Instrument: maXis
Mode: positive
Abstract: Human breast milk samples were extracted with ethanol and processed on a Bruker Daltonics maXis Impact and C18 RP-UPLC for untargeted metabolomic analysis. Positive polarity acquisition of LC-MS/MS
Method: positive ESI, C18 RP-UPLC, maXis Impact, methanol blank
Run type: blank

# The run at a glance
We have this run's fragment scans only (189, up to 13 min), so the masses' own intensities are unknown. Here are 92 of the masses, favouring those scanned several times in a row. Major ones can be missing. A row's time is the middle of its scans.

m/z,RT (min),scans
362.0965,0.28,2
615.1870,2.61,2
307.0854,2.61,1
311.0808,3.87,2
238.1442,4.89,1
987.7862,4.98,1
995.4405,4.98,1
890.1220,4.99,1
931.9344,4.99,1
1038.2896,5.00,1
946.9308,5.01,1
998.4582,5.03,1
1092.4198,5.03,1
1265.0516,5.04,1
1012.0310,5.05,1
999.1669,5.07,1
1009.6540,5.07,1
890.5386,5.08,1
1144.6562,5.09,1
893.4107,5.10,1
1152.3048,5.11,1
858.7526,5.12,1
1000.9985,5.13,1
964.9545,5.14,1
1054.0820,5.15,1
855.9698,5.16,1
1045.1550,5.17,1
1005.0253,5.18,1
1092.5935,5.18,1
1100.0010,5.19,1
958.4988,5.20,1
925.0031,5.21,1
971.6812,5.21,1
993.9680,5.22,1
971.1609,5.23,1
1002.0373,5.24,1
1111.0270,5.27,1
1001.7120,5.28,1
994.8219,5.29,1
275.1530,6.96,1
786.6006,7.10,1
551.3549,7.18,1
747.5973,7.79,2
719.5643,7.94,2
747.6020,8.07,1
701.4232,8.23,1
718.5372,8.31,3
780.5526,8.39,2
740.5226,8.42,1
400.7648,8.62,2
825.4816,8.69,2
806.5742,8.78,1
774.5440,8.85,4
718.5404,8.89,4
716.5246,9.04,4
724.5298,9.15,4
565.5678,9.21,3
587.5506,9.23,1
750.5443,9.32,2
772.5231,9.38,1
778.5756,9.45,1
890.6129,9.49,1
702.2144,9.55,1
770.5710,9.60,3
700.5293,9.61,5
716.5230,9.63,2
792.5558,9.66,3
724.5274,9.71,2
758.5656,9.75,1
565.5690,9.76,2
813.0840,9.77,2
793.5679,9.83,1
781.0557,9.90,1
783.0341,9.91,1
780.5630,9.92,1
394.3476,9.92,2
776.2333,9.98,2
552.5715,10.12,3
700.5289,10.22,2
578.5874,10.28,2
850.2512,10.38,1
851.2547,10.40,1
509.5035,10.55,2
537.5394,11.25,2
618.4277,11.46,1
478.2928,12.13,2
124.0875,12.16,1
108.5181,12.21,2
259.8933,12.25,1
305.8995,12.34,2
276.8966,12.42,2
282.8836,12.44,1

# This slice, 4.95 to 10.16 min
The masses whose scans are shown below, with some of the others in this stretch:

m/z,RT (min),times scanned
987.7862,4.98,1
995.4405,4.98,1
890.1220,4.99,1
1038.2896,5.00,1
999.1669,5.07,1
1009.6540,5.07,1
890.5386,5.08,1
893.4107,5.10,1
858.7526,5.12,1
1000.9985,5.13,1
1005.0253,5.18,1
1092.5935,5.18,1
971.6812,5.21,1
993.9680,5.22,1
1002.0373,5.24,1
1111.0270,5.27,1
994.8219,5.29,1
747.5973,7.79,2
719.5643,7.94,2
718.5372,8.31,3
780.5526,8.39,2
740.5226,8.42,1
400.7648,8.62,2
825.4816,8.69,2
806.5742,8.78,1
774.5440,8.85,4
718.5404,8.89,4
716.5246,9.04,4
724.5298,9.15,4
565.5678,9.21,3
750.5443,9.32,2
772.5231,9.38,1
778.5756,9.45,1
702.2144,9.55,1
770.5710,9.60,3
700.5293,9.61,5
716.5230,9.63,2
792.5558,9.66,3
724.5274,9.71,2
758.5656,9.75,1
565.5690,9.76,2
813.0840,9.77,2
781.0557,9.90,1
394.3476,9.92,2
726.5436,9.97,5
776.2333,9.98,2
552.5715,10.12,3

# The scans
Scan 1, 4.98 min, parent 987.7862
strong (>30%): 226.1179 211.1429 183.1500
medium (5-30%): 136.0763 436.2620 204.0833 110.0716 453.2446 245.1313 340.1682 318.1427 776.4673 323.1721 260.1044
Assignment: Fragments with one fitting formula: 136.0763 C8H10NO+. No confident formula. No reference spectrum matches.

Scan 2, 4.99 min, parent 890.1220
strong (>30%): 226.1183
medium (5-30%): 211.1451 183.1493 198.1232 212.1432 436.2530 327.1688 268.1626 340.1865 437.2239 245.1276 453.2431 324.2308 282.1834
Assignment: No confident formula. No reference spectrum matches.

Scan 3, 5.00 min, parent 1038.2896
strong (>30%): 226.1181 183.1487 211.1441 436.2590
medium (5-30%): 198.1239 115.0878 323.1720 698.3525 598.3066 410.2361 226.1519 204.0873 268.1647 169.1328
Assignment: No confident formula. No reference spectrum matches.

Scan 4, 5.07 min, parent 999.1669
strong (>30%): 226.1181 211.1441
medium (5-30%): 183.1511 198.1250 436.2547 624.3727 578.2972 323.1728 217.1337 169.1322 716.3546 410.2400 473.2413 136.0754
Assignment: No confident formula. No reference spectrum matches.

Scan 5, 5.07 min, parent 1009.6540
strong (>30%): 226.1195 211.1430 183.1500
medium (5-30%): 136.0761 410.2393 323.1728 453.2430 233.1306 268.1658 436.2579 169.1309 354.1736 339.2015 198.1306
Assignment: Fragments with one fitting formula: 136.0761 C8H10NO+. No confident formula. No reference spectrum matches.

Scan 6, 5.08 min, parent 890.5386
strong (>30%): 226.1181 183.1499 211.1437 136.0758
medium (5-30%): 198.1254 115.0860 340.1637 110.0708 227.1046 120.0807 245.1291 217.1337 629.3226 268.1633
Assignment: Fragments with one fitting formula: 136.0758 C8H10NO+, 120.0807 C8H10N+, 115.0860 C5H11N2O+, 110.0708 C5H8N3+. No confident formula. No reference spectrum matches.

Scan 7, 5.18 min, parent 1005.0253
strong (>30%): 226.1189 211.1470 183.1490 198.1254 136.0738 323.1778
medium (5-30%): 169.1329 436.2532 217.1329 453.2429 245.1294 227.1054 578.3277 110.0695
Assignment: No confident formula. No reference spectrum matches.

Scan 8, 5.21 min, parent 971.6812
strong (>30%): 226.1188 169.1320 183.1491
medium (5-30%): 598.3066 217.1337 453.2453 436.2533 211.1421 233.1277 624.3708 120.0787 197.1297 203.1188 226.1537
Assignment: No confident formula. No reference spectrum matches.

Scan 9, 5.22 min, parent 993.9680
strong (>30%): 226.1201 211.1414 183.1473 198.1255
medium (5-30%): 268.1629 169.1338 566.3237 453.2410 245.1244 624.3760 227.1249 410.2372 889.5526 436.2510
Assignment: Fragments with one fitting formula: 169.1338 C9H17N2O+. No confident formula. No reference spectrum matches.

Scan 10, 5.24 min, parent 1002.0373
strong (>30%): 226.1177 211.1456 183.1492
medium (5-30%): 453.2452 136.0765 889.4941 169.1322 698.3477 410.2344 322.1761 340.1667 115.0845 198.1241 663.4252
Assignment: Fragments with one fitting formula: 136.0765 C8H10NO+. No confident formula. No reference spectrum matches.

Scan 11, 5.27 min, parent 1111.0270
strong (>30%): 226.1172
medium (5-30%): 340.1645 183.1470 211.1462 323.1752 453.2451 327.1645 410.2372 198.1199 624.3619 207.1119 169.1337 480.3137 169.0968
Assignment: Fragments with one fitting formula: 169.1337 C9H17N2O+. No confident formula. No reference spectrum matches.

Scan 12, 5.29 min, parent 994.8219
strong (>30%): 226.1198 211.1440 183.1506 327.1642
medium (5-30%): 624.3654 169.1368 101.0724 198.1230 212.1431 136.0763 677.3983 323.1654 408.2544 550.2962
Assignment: Fragments with one fitting formula: 136.0763 C8H10NO+. No confident formula. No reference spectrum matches.

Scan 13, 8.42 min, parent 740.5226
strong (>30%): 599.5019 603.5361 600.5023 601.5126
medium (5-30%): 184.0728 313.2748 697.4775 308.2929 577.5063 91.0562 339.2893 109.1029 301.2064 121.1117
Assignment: The ion is C41H75NO8P+. (p = 0.99). Likely class: Glycerophospholipids.
Peak assignments:
m/z 184.0728 C5H15NO4P+
m/z 313.2748 C19H37O3+
m/z 339.2893 C21H39O3+
m/z 599.5019 C39H67O4+
m/z 603.5361 C39H71O4+
m/z 697.4775 C39H70O8P+ (loss of C2H5N)

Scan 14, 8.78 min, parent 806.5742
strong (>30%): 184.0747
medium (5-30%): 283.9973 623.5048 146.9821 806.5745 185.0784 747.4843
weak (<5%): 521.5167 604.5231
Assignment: Tentatively the lipid PC 38:6 (C46H80NO8P, [M+H]+). A better scan would help confirm this. (p = 0.67).
Peak assignments:
m/z 184.0747 C12H10NO+
m/z 623.5048 C41H67O4+
m/z 806.5745 C46H81NO8P+ precursor

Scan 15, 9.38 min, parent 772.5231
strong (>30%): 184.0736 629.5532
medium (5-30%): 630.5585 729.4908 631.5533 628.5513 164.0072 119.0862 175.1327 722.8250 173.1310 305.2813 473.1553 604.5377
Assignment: The ion is C43H76NNaO7P+. This ion alone may not settle the call. (p = 0.90).
Peak assignments:
m/z 119.0862 C9H11+
m/z 164.0072 C6H5NaO4+•
m/z 175.1327 C9H19O3+
m/z 305.2813 C19H38NaO+
m/z 629.5532 C41H73O4+

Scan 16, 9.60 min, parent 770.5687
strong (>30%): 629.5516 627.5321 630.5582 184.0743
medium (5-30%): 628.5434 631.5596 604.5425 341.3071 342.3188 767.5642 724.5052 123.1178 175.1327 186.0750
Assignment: The ion is C43H81NO8P+. (p = 0.97).
Peak assignments:
m/z 123.1178 C9H15+
m/z 175.1327 C9H19O3+
m/z 341.3071 C24H39N+•
m/z 627.5321 C41H71O4+
m/z 628.5434 C37H75NO4P+
m/z 629.5516 C41H73O4+
m/z 630.5582 C37H77NO4P+
m/z 724.5052 C41H73O8P+•

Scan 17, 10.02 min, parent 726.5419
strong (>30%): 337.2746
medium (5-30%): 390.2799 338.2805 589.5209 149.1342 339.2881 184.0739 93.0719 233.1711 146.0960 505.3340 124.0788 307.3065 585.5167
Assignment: The ion is C41H77NO7P+. (p = 1.00). Likely class: Glycerophospholipids.
Peak assignments:
m/z 146.0960 C10H12N+
m/z 184.0739 C5H15NO4P+
m/z 337.2746 C21H37O3+
m/z 339.2881 C21H39O3+
m/z 390.2799 C27H36NO+
m/z 589.5209 C38H69O4+

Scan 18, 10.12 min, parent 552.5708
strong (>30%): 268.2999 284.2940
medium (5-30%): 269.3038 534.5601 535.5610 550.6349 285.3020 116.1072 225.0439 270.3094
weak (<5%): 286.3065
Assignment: Ion C36H74NO2+, likely [M+H]+ of C36H73NO2; structure open. (p = 0.96).
Structure candidates for C36H73NO2 [M+H]+, most likely first:
N-[(2S,3R)-3-hydroxyoctadecan-2-yl]octadecanamide, CCCCCCCCCCCCCCCCCC(=O)NC(C)C(O)CCCCCCCCCCCCCCC 0.25
N-(12-hydroxyoctadecyl)octadecanamide, CCCCCCCCCCCCCCCCCC(=O)NCCCCCCCCCCCC(O)CCCCCC 0.06
other 0.69
Peak assignments:
m/z 116.1072 C6H14NO+
m/z 268.2999 C18H38N+
m/z 284.2940 C18H38NO+
m/z 534.5601 C36H72NO+ (loss of H2O)

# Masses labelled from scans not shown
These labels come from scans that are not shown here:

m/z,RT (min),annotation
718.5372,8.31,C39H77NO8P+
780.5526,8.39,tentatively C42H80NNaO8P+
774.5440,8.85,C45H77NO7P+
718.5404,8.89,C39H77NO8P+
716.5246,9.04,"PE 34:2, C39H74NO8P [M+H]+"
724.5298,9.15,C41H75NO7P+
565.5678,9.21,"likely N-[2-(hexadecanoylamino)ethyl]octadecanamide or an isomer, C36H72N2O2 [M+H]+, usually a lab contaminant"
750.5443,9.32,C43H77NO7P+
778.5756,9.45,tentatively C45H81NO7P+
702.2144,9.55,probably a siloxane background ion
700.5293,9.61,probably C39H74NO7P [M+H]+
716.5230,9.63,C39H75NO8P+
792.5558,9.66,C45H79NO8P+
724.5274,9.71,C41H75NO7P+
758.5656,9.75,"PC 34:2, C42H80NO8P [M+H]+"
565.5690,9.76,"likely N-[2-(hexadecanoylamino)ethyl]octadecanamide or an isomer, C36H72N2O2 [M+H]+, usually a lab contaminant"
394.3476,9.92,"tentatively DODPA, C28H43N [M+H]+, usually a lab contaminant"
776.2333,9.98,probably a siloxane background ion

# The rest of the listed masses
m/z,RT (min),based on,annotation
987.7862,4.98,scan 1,unassigned
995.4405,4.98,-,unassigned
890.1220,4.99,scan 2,unassigned
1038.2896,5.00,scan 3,unassigned
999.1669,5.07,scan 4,unassigned
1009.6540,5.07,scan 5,unassigned
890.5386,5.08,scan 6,unassigned
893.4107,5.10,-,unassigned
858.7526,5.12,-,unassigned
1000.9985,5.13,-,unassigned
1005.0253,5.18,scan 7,unassigned
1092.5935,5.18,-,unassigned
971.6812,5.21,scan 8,unassigned
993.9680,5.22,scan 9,unassigned
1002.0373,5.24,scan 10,unassigned
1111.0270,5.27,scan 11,unassigned
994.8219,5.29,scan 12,unassigned
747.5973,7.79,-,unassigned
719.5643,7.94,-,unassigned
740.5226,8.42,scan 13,C41H75NO8P+
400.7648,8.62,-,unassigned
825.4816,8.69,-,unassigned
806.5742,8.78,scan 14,"tentatively PC 38:6, C46H80NO8P [M+H]+"
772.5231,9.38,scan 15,probably C43H76NNaO7P+
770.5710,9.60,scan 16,C43H81NO8P+
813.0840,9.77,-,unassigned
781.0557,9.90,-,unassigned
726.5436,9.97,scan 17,C41H77NO7P+
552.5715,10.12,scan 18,probably C36H73NO2 [M+H]+